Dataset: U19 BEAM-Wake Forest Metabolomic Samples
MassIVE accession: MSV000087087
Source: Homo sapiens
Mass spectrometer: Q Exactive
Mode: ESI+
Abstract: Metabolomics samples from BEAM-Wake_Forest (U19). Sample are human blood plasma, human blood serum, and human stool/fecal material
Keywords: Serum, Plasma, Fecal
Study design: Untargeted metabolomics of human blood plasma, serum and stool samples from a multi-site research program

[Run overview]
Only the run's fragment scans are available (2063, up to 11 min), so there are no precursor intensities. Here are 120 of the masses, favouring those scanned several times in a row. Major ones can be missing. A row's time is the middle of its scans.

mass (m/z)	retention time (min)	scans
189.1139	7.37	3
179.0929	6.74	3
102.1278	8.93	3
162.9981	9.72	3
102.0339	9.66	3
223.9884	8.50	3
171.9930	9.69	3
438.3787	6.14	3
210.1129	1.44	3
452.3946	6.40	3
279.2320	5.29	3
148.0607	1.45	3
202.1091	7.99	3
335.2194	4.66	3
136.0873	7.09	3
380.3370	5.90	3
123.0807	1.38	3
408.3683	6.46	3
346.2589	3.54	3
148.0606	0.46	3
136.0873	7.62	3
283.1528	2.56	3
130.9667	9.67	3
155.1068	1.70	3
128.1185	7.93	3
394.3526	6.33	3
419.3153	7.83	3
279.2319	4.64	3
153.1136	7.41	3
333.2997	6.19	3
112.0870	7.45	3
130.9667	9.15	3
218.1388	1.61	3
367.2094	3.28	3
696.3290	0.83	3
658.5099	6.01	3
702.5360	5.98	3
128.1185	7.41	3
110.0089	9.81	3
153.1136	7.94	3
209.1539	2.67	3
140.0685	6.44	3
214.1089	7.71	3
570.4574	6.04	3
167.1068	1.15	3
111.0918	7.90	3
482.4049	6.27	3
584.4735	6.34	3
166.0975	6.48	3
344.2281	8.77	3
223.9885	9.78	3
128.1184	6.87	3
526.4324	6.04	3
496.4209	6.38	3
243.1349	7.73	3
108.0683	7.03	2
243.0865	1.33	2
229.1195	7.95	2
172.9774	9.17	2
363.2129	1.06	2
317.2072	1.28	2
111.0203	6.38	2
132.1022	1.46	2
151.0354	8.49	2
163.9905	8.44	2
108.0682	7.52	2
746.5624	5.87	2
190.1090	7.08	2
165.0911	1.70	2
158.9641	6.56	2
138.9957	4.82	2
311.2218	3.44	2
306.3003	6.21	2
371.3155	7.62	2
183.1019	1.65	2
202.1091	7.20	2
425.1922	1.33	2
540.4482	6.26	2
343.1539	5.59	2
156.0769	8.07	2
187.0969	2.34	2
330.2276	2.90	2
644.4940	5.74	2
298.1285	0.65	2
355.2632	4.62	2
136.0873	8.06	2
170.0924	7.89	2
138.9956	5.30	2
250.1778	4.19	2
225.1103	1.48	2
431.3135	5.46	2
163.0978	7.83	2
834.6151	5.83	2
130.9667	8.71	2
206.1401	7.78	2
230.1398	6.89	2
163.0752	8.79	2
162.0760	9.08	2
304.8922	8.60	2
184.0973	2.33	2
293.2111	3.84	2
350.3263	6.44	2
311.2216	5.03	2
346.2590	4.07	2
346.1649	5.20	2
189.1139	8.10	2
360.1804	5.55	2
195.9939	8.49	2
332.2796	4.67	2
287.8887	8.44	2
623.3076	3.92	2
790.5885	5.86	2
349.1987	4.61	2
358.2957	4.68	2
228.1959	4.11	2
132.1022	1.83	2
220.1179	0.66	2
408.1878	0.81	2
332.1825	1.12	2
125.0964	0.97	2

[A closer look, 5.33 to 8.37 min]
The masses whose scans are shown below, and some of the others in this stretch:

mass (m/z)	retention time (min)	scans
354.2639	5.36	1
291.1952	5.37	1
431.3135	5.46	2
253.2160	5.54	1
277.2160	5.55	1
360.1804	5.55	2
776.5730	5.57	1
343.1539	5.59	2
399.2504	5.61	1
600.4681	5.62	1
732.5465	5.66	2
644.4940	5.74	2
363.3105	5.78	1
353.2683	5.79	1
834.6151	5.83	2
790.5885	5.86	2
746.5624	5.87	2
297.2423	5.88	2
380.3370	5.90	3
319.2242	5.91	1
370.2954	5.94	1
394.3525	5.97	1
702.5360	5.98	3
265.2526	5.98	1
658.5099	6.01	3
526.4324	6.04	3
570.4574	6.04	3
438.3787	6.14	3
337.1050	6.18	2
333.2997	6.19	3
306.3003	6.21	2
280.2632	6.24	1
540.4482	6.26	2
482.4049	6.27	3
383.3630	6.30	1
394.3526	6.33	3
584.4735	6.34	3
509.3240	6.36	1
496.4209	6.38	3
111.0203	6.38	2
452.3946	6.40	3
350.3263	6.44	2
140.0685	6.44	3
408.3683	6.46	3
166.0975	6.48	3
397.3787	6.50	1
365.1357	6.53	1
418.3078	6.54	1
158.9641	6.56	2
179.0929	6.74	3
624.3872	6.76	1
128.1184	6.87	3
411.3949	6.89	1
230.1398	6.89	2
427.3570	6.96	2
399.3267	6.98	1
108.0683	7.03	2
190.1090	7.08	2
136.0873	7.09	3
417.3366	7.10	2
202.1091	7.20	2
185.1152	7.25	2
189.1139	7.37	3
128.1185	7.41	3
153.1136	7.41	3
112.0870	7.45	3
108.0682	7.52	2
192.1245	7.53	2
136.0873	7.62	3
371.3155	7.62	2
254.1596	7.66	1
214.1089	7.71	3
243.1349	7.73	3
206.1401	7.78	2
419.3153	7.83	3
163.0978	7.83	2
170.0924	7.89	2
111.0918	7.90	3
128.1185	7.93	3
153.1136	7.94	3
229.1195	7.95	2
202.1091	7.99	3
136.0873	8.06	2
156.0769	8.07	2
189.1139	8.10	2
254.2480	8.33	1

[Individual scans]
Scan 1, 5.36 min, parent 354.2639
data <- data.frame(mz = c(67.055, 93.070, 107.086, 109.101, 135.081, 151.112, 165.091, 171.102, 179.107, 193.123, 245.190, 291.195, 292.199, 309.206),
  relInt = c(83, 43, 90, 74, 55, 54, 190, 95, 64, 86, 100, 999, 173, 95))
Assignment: The ion is C20H36NO4+. Class: Fatty Acyls.
Fragment ions: 67.055 C5H7+ | 93.070 C7H9+ | 107.086 C8H11+ | 109.101 C8H13+ | 135.081 C9H11O+ | 151.112 C10H15O+ | 165.091 C10H13O2+ (C10H23NO2 lost) | 171.102 C9H15O3+ (C11H21NO lost) | 179.107 C11H15O2+ (C9H21NO2 lost) | 193.123 C12H17O2+ (C8H19NO2 lost) | 245.190 C17H25O+ | 291.195 C18H27O3+ | 309.206 C18H29O4+ (C2H7N lost)

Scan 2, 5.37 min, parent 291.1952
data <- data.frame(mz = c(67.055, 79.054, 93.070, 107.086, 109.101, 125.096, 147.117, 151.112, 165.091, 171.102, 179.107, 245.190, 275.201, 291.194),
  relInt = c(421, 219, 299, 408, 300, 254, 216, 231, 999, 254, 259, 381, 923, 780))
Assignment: The ion is C18H27O3+.
Fragment ions: 67.055 C5H7+ | 79.054 C6H7+ | 93.070 C7H9+ (C11H18O3 lost) | 107.086 C8H11+ (C10H16O3 lost) | 109.101 C8H13+ (C10H14O3 lost) | 125.096 C8H13O+ (C10H14O2 lost) | 147.117 C11H15+ (C7H12O3 lost) | 151.112 C10H15O+ (C8H12O2 lost) | 165.091 C10H13O2+ (C8H14O lost) | 171.102 C9H15O3+ (C9H12 lost) | 179.107 C11H15O2+ (C7H12O lost) | 245.190 C17H25O+ (CH2O2 lost) | 291.194 C18H27O3+ precursor

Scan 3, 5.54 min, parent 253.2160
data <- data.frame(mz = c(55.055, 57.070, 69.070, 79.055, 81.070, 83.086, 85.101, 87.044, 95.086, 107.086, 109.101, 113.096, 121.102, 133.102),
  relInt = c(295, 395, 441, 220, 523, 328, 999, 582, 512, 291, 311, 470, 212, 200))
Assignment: The ion is C16H29O2+. Class: Fatty Acyls.
Fragment ions: 55.055 C4H7+ (C12H22O2 lost) | 57.070 C4H9+ (C12H20O2 lost) | 69.070 C5H9+ (C11H20O2 lost) | 79.055 C6H7+ (C10H22O2 lost) | 81.070 C6H9+ (C10H20O2 lost) | 83.086 C6H11+ (C10H18O2 lost) | 85.101 C6H13+ (C10H16O2 lost) | 87.044 C4H7O2+ (C12H22 lost) | 95.086 C7H11+ (C9H18O2 lost) | 107.086 C8H11+ (C8H18O2 lost) | 109.101 C8H13+ (C8H16O2 lost) | 113.096 C7H13O+ (C9H16O lost) | 121.102 C9H13+ (C7H16O2 lost) | 133.102 C10H13+

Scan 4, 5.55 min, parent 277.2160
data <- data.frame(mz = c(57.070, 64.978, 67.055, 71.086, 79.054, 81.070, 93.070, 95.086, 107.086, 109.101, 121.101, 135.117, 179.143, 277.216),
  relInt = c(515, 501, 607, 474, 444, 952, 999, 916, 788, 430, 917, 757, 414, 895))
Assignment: The ion is C18H29O2+. Class: Fatty Acyls.
Fragment ions: 57.070 C4H9+ | 67.055 C5H7+ | 71.086 C5H11+ | 79.054 C6H7+ (C12H22O2 lost) | 81.070 C6H9+ (C12H20O2 lost) | 93.070 C7H9+ (C11H20O2 lost) | 95.086 C7H11+ (C11H18O2 lost) | 107.086 C8H11+ (C10H18O2 lost) | 109.101 C8H13+ (C10H16O2 lost) | 121.101 C9H13+ (C9H16O2 lost) | 135.117 C10H15+ (C8H14O2 lost) | 179.143 C12H19O+ (C6H10O lost) | 277.216 C18H29O2+ precursor

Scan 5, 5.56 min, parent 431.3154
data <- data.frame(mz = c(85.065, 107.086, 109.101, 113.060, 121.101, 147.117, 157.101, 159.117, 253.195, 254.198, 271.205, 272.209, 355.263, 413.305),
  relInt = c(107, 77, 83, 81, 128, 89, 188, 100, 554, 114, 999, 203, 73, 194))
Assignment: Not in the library, but it fragments like diosgenin (CC1CCC2(OC1)OC1CC3C4CC=C5CC(O)CCC5(C)C4CCC3(C)C1C2C) offset by +15.9949 = +O. That gives C27H42O4 ([M+H]+). Likely change: an extra oxygen (hydroxylated or oxidized form). The link is tentative.
Fragment ions: 107.086 C8H11+ | 109.101 C8H13+ | 121.101 C9H13+ | 147.117 C11H15+ | 157.101 C12H13+ | 159.117 C12H15+ | 253.195 C19H25+ (C8H18O4 lost) | 271.205 C19H27O+ (C8H16O3 lost)

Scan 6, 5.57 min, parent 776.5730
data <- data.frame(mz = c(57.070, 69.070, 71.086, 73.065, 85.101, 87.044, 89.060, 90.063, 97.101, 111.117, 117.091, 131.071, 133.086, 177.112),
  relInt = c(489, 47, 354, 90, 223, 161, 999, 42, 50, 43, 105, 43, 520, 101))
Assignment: Likely formula C38H78O14 ([M+NH4]+, ion C38H82NO14+). Class: Organooxygen compounds.
Fragment ions: 57.070 C4H9+ | 69.070 C5H9+ | 71.086 C5H11+ | 73.065 C4H9O+ | 85.101 C6H13+ | 87.044 C4H7O2+ | 89.060 C4H9O2+ | 97.101 C7H13+ | 111.117 C8H15+ | 117.091 C6H13O2+ | 131.071 C6H11O3+ | 133.086 C6H13O3+ | 177.112 C8H17O4+
Possible structures for C38H78O14 [M+NH4]+ (probability): CCCCCCCCCCCCOCCOCCOCCOCCOCCOCCOCCOCCOCCOCCOCCOCCOCCO 0.47 | other 0.53

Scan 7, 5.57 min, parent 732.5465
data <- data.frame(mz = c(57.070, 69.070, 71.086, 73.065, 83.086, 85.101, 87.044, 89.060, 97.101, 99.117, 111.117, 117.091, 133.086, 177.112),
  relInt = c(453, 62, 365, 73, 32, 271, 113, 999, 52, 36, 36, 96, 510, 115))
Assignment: Likely formula C36H74O13 ([M+NH4]+, ion C36H78NO13+). Class: Organooxygen compounds.
Fragment ions: 57.070 C4H9+ | 69.070 C5H9+ | 71.086 C5H11+ | 73.065 C4H9O+ | 85.101 C6H13+ | 87.044 C4H7O2+ | 89.060 C4H9O2+ | 97.101 C7H13+ | 117.091 C6H13O2+ | 133.086 C6H13O3+ | 177.112 C8H17O4+
Possible structures for C36H74O13 [M+NH4]+ (probability): CCCCCCCCCCCCOCCOCCOCCOCCOCCOCCOCCOCCOCCOCCOCCOCCO 0.46 | other 0.54

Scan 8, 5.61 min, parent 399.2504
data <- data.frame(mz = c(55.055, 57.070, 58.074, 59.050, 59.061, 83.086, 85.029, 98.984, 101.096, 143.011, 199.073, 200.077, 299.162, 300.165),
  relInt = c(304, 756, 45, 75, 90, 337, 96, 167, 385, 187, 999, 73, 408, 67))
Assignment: [M+H]+ of C18H39O7P: Tri(butoxyethyl)phosphate, CCCCOCCOP(=O)(OCCOCCCC)OCCOCCCC. Class: Organic phosphoric acids and derivatives.
Fragment ions: 55.055 C4H7+ | 57.070 C4H9+ (*CCCC) | 59.050 C3H7O+ | 83.086 C6H11+ | 85.029 C4H5O2+ | 98.984 H4O4P+ | 101.096 C6H13O+ (*CCOCCCC) | 143.011 C2H8O5P+ | 199.073 C6H16O5P+ | 299.162 C12H28O6P+ (*OP(=O)(OCCOCCCC)OCCOCCCC)
Possible structures for C18H39O7P [M+H]+ (probability): Tri(butoxyethyl)phosphate, CCCCOCCOP(=O)(OCCOCCCC)OCCOCCCC 0.96 | other 0.04

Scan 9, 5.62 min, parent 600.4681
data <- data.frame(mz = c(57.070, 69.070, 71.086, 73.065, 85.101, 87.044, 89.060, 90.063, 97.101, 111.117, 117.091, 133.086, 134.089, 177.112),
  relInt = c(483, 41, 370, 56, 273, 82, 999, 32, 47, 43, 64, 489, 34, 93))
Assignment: [M+NH4]+ of Polidocanol (C30H62O10); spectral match. CCCCCCCCCCCCOCCOCCOCCOCCOCCOCCOCCOCCOCCO Chain isomers are possible. Class: Organic oxygen compounds / Organooxygen compounds.
Fragment ions: 57.070 C4H9+ | 69.070 C5H9+ | 71.086 C5H11+ | 73.065 C4H9O+ | 85.101 C6H13+ | 87.044 C4H7O2+ | 89.060 C4H9O2+ | 97.101 C7H13+ | 111.117 C8H15+ | 117.091 C6H13O2+ | 133.086 C6H13O3+ | 177.112 C8H17O4+

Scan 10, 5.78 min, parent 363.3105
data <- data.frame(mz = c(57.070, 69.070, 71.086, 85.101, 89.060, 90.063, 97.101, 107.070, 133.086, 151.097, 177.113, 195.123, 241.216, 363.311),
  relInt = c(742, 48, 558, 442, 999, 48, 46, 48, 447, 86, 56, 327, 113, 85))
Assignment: Putatively 3,6,9,12-Tetraoxatetracosan-1-ol (C20H42O5, [M+H]+): CCCCCCCCCCCCOCCOCCOCCOCCO The spectrum does not place double bonds or branches.
Fragment ions: 57.070 C4H9+ | 69.070 C5H9+ | 71.086 C5H11+ | 85.101 C6H13+ | 97.101 C7H13+ | 107.070 C4H11O3+ | 151.097 C6H15O4+ | 195.123 C8H19O5+ (C12H24 lost) | 363.311 C20H43O5+ precursor

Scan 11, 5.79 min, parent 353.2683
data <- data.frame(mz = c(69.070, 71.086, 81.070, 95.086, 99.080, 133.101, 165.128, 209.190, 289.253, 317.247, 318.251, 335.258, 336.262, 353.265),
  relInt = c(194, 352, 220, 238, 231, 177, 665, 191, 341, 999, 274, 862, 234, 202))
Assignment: Likely formula C21H36O4 ([M+H]+, ion C21H37O4+).
Fragment ions: 69.070 C5H9+ | 71.086 C5H11+ | 81.070 C6H9+ | 95.086 C7H11+ | 99.080 C6H11O+ | 133.101 C10H13+ | 165.128 C11H17O+ (C10H20O3 lost) | 209.190 C14H25O+ (C7H12O3 lost) | 289.253 C20H33O+ (CH2O2 + H2O lost) | 317.247 C21H33O2+ (2 H2O lost) | 335.258 C21H35O3+ (H2O lost) | 353.265 C21H37O4+ precursor

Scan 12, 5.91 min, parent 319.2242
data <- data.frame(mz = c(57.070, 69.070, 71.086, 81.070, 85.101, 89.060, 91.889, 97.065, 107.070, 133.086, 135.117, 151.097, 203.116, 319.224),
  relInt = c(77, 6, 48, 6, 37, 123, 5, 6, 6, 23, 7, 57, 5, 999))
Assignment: The ion is C18H32NaO3+. Another ion of the same compound would help confirm this.
Fragment ions: 57.070 C4H9+ | 69.070 C5H9+ | 71.086 C5H11+ | 81.070 C6H9+ | 85.101 C6H13+ | 97.065 C6H9O+ | 107.070 C4H11O3+ | 135.117 C10H15+ (C8H17NaO3 lost) | 319.224 C18H32NaO3+ precursor

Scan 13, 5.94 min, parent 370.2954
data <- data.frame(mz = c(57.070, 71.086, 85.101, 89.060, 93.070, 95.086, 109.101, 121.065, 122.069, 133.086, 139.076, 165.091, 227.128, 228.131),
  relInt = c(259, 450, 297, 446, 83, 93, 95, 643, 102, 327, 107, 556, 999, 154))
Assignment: Likely formula C21H36O4 ([M+NH4]+, ion C21H40NO4+).
Fragment ions: 57.070 C4H9+ | 71.086 C5H11+ | 85.101 C6H13+ | 93.070 C7H9+ | 95.086 C7H11+ | 109.101 C8H13+ | 121.065 C8H9O+ | 139.076 C8H11O2+ | 165.091 C10H13O2+ | 227.128 C12H19O4+ (C9H21N lost)

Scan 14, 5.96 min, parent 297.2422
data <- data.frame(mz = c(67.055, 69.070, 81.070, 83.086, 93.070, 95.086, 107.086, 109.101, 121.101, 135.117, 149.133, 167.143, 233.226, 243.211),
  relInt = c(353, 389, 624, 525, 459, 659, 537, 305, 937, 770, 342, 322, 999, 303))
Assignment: The ion is C18H33O3+.
Fragment ions: 67.055 C5H7+ | 69.070 C5H9+ | 81.070 C6H9+ | 83.086 C6H11+ | 93.070 C7H9+ | 95.086 C7H11+ | 107.086 C8H11+ (C10H22O3 lost) | 109.101 C8H13+ (C10H20O3 lost) | 121.101 C9H13+ (C9H20O3 lost) | 135.117 C10H15+ (C8H18O3 lost) | 149.133 C11H17+ (C7H16O3 lost) | 167.143 C11H19O+ (C7H14O2 lost) | 233.226 C17H29+ (CH2O2 + H2O lost) | 243.211 C18H27+ (3 H2O lost)

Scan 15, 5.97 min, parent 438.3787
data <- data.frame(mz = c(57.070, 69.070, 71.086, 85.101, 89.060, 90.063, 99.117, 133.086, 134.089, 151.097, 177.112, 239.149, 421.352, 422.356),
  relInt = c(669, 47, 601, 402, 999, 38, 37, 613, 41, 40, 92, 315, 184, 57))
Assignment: Likely formula C23H48O6 ([M+NH4]+, ion C23H52NO6+).
Fragment ions: 57.070 C4H9+ | 69.070 C5H9+ | 71.086 C5H11+ | 85.101 C6H13+ | 151.097 C6H15O4+ | 239.149 C10H23O6+ (C13H29N lost) | 421.352 C23H49O6+ (NH3 lost)

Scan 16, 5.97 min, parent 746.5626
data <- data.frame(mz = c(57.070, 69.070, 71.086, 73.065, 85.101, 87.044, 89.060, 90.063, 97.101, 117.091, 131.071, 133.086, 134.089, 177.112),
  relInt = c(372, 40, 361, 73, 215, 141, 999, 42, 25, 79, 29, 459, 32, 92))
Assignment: Likely formula C37H76O13 ([M+NH4]+, ion C37H80NO13+). Class: Organooxygen compounds.
Fragment ions: 57.070 C4H9+ | 69.070 C5H9+ | 71.086 C5H11+ | 73.065 C4H9O+ | 85.101 C6H13+ | 87.044 C4H7O2+ | 89.060 C4H9O2+ | 117.091 C6H13O2+ | 133.086 C6H13O3+ | 177.112 C8H17O4+

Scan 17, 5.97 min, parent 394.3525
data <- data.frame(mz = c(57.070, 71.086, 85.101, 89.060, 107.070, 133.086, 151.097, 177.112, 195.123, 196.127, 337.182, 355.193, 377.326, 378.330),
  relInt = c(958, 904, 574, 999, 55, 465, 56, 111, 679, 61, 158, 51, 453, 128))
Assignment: Likely formula C21H44O5 ([M+NH4]+, ion C21H48NO5+).
Fragment ions: 57.070 C4H9+ | 71.086 C5H11+ | 85.101 C6H13+ | 107.070 C4H11O3+ | 151.097 C6H15O4+ | 195.123 C8H19O5+ (C13H29N lost) | 377.326 C21H45O5+ (NH3 lost)

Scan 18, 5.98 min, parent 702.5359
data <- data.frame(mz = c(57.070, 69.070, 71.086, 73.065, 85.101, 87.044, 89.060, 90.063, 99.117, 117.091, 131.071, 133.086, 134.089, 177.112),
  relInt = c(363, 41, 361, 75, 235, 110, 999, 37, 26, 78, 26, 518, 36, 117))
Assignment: Likely formula C35H72O12 ([M+NH4]+, ion C35H76NO12+). Class: Organooxygen compounds.
Fragment ions: 57.070 C4H9+ | 69.070 C5H9+ | 71.086 C5H11+ | 73.065 C4H9O+ | 85.101 C6H13+ | 87.044 C4H7O2+ | 89.060 C4H9O2+ | 117.091 C6H13O2+ | 133.086 C6H13O3+ | 177.112 C8H17O4+

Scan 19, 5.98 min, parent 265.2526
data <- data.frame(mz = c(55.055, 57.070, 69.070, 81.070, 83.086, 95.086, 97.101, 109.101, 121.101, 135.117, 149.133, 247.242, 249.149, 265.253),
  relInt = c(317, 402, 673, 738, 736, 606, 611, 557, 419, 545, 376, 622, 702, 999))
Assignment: The ion is C18H33O+.
Fragment ions: 55.055 C4H7+ | 57.070 C4H9+ | 69.070 C5H9+ (C13H24O lost) | 81.070 C6H9+ (C12H24O lost) | 83.086 C6H11+ (C12H22O lost) | 95.086 C7H11+ (C11H22O lost) | 97.101 C7H13+ (C11H20O lost) | 109.101 C8H13+ (C10H20O lost) | 121.101 C9H13+ (C9H20O lost) | 135.117 C10H15+ (C8H18O lost) | 149.133 C11H17+ (C7H16O lost) | 247.242 C18H31+ (H2O lost) | 265.253 C18H33O+ precursor

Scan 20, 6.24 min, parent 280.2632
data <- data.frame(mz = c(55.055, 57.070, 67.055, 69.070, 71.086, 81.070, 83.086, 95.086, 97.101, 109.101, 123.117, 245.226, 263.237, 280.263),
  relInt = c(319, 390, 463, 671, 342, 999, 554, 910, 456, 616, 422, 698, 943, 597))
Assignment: A weak lead: FA 18:2 amide, C18H33NO, [M+H]+.
Fragment ions: 55.055 C4H7+ | 57.070 C4H9+ | 67.055 C5H7+ | 69.070 C5H9+ | 71.086 C5H11+ | 81.070 C6H9+ (C12H25NO lost) | 83.086 C6H11+ (C12H23NO lost) | 95.086 C7H11+ (C11H23NO lost) | 97.101 C7H13+ (C11H21NO lost) | 109.101 C8H13+ (C10H21NO lost) | 123.117 C9H15+ (C9H19NO lost) | 245.226 C18H29+ (H2O + NH3 lost) | 263.237 C18H31O+ (NH3 lost) | 280.263 C18H34NO+ precursor

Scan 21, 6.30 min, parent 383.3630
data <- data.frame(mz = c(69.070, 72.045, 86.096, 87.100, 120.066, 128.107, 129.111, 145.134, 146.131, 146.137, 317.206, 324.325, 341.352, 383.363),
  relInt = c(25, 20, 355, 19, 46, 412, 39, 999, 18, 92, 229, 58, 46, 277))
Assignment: Likely formula C23H46N2O2 ([M+H]+, ion C23H47N2O2+).
Fragment ions: 86.096 C5H12N+ | 128.107 C7H14NO+ | 145.134 C7H17N2O+ | 341.352 C21H45N2O+ (C2H2O lost) | 383.363 C23H47N2O2+ precursor
Possible structures for C23H46N2O2 [M+H]+ (probability): CCCCCCCCCCCCCCCC(=O)NCCCCCNC(C)=O (in silico) 0.19 | other 0.81

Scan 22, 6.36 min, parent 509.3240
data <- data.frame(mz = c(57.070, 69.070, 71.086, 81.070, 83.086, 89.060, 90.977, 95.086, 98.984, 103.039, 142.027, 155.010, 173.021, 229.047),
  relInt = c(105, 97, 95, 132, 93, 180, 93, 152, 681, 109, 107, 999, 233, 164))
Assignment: A weak lead: LPG O-19:2, C25H49O8P, [M+H]+.
Fragment ions: 57.070 C4H9+ | 69.070 C5H9+ | 71.086 C5H11+ | 81.070 C6H9+ | 83.086 C6H11+ | 89.060 C4H9O2+ | 95.086 C7H11+ | 98.984 H4O4P+ | 103.039 C4H7O3+ | 142.027 C6H6O4+• | 155.010 C3H8O5P+ | 173.021 C3H10O6P+ | 229.047 C6H14O7P+

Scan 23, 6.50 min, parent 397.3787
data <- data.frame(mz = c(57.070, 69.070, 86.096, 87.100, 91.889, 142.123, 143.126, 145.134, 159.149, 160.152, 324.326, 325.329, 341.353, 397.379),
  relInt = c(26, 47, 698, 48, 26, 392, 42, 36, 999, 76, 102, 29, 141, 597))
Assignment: Likely formula C24H48N2O2 ([M+H]+, ion C24H49N2O2+).
Fragment ions: 69.070 C5H9+ | 86.096 C5H12N+ | 142.123 C8H16NO+ | 159.149 C8H19N2O+ | 324.326 C21H42NO+ (C3H7NO lost) | 341.353 C21H45N2O+ (C3H4O lost) | 397.379 C24H49N2O2+ precursor
Possible structures for C24H48N2O2 [M+H]+ (probability): CCCCCCCCCCCCCCCC(=O)NCCCCCNC(=O)CC (in silico) 0.13 | other 0.87

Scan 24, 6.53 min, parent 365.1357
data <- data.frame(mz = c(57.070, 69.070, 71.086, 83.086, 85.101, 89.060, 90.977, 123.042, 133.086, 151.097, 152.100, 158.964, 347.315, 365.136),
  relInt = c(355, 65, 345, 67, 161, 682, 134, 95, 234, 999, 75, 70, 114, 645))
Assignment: Best ion formula, uncertain: C20H22NaO5+.
Fragment ions: 57.070 C4H9+ | 69.070 C5H9+ | 71.086 C5H11+ | 83.086 C6H11+ | 85.101 C6H13+ | 123.042 C5H8NaO2+ | 151.097 C6H15O4+ | 365.136 C20H22NaO5+ precursor

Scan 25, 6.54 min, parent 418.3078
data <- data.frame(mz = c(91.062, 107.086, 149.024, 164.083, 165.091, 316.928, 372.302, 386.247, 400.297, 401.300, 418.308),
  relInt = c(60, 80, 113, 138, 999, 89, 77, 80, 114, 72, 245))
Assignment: The ion is C24H45KNO2+. Another ion of the same compound would help confirm this.
Fragment ions: 107.086 C8H11+ | 164.083 C8H15KN+ | 165.091 C10H13O2+ | 400.297 C24H43KNO+ (H2O lost) | 418.308 C24H45KNO2+ precursor

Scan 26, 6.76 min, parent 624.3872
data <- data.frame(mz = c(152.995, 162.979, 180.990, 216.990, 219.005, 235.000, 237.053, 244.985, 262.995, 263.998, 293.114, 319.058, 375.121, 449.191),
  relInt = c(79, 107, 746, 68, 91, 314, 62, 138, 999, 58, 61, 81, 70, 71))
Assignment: Best ion formula, uncertain: C30H59NO10P+.
Fragment ions: 152.995 C3H6O5P+ | 162.979 C4H4O5P+ | 180.990 C4H6O6P+ | 216.990 C7H6O6P+ | 219.005 C7H8O6P+ | 235.000 C7H8O7P+ | 237.053 C8H14O6P+ | 244.985 C8H6O7P+ | 262.995 C8H8O8P+ | 293.114 C12H22O6P+ | 319.058 C12H16O8P+

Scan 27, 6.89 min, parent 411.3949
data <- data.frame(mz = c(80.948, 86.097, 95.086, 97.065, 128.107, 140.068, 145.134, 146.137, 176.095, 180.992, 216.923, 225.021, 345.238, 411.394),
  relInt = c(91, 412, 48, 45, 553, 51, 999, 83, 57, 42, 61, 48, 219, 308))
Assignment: Likely formula C25H50N2O2 ([M+H]+, ion C25H51N2O2+).
Fragment ions: 86.097 C5H12N+ | 95.086 C7H11+ | 97.065 C6H9O+ | 128.107 C7H14NO+ | 145.134 C7H17N2O+ | 411.394 C25H51N2O2+ precursor
Possible structures for C25H50N2O2 [M+H]+ (probability): CCCCCCCCCCCCCCCCCC(=O)NCCCCCNC(C)=O (in silico) 0.21 | other 0.79

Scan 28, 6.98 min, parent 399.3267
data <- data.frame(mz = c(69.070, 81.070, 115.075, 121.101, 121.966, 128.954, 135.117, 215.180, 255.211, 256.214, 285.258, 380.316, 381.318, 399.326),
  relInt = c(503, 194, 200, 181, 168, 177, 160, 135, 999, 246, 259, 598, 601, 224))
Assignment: Likely formula C27H42O2 ([M+H]+, ion C27H43O2+). Class: Prenol lipids.
Fragment ions: 69.070 C5H9+ | 81.070 C6H9+ | 115.075 C6H11O2+ | 121.101 C9H13+ | 135.117 C10H15+ | 215.180 C16H23+ (C11H20O2 lost) | 255.211 C19H27+ (C8H16O2 lost) | 285.258 C21H33+ (C6H10O2 lost) | 399.326 C27H43O2+ precursor

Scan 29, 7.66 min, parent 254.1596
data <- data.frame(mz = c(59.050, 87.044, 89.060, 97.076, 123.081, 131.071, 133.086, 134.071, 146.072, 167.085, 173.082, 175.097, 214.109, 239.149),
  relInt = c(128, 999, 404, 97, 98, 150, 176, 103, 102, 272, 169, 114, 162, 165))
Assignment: Best ion formula, uncertain: C10H24NO6+.
Fragment ions: 59.050 C3H7O+ (C7H17NO5 lost) | 87.044 C4H7O2+ | 89.060 C4H9O2+ (C6H15NO4 lost) | 123.081 C8H11O+ | 131.071 C6H11O3+ | 133.086 C6H13O3+ (C4H11NO3 lost) | 175.097 C8H15O4+

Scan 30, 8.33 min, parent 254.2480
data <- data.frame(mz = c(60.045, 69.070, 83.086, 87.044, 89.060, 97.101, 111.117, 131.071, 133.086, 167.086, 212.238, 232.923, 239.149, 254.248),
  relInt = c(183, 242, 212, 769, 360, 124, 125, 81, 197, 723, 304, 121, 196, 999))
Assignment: Best ion formula, uncertain: C16H32NO+. This scan alone may not settle the call.

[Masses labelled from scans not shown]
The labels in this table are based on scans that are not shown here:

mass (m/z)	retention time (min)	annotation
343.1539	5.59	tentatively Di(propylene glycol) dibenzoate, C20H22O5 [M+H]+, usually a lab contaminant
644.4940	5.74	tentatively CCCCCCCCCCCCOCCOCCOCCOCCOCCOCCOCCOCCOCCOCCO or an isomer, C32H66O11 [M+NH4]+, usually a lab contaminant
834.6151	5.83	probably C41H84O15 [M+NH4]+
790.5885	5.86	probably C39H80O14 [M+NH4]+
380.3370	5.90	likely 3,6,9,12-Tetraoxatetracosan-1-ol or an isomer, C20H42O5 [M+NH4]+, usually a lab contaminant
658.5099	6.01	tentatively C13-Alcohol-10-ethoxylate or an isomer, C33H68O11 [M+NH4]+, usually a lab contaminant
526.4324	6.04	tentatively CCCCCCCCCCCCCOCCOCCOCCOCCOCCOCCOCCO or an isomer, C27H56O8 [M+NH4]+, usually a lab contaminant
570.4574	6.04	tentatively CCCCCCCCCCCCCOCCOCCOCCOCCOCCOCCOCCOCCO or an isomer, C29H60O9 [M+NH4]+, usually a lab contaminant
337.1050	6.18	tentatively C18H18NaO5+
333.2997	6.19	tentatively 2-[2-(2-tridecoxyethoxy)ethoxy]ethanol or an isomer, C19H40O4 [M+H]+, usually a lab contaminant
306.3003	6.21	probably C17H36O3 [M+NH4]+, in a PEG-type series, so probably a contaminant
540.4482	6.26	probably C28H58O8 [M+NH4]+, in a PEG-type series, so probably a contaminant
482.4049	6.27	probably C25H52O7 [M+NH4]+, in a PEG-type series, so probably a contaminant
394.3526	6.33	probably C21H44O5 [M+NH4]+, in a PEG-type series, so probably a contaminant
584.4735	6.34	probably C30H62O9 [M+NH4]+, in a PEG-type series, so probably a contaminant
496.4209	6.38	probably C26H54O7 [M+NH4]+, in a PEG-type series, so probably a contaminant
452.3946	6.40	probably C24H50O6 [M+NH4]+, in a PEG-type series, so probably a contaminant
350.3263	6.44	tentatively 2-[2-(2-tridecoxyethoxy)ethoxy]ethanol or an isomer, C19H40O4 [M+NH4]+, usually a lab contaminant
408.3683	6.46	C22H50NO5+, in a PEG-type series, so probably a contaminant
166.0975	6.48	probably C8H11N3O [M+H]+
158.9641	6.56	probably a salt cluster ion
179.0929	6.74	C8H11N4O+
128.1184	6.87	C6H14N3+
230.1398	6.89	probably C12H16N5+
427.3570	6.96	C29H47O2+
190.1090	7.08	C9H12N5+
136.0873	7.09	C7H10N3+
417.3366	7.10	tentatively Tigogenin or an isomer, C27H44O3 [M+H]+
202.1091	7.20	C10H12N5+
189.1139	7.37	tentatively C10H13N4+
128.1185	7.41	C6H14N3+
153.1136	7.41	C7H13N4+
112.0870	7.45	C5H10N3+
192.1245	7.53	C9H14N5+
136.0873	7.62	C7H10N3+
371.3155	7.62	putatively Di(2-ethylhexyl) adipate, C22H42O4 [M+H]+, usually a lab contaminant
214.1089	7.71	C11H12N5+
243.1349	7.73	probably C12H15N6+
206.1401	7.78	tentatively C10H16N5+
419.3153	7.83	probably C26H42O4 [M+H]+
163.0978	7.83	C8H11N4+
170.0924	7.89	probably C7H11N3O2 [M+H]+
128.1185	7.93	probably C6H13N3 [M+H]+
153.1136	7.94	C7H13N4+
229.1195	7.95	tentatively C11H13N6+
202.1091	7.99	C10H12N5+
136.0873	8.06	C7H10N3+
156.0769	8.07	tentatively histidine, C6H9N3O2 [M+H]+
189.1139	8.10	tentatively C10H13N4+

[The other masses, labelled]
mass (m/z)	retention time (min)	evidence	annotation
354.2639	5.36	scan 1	C20H36NO4+
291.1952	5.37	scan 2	C18H27O3+
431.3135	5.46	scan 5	probably C27H42O4 [M+H]+
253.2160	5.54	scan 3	C16H29O2+
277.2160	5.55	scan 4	C18H29O2+
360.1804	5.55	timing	probably [M+NH4]+ of the molecule that gives 343.1539 (tentatively Di(propylene glycol) dibenzoate), usually a lab contaminant
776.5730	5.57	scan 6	probably C38H78O14 [M+NH4]+
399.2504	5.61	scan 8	Tri(butoxyethyl)phosphate, C18H39O7P [M+H]+, usually a lab contaminant
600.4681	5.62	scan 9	putatively Polidocanol or an isomer, C30H62O10 [M+NH4]+, usually a lab contaminant
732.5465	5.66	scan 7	probably C36H74O13 [M+NH4]+
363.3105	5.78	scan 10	putatively 3,6,9,12-Tetraoxatetracosan-1-ol or an isomer, C20H42O5 [M+H]+, usually a lab contaminant
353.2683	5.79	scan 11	probably C21H36O4 [M+H]+
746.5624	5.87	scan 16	probably C37H76O13 [M+NH4]+
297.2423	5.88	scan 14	C18H33O3+
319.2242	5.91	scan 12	probably C18H32NaO3+
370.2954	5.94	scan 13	probably C21H36O4 [M+NH4]+
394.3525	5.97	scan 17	probably C21H44O5 [M+NH4]+, in a PEG-type series, so probably a contaminant
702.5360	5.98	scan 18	probably C35H72O12 [M+NH4]+
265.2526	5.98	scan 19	C18H33O+
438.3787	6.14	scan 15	probably C23H48O6 [M+NH4]+, in a PEG-type series, so probably a contaminant
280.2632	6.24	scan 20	tentatively FA 18:2 amide, C18H33NO [M+H]+
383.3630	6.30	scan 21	probably C23H46N2O2 [M+H]+
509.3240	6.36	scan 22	tentatively LPG O-19:2, C25H49O8P [M+H]+
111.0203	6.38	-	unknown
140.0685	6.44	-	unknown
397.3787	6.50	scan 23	probably C24H48N2O2 [M+H]+
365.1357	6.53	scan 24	tentatively C20H22NaO5+
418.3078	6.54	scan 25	probably C24H45KNO2+
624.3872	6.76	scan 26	tentatively C30H59NO10P+
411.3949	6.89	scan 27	probably C25H50N2O2 [M+H]+
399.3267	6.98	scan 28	probably C27H42O2 [M+H]+
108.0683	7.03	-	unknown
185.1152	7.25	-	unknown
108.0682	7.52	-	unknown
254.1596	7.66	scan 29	tentatively C10H24NO6+
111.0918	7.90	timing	probably [M+H-NH3]+ of the molecule that gives 128.1185 (C6H13N3)
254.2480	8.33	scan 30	tentatively C16H32NO+

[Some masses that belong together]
- At 5.59 min, 2 masses probably come from one molecule, tentatively Di(propylene glycol) dibenzoate (C20H22O5), usually a lab contaminant: 343.1539 [M+H]+ and 360.1804 [M+NH4]+.
- At 7.93 min, 2 masses probably come from one molecule, C6H13N3: 128.1185 [M+H]+ and 111.0918 [M+H-NH3]+.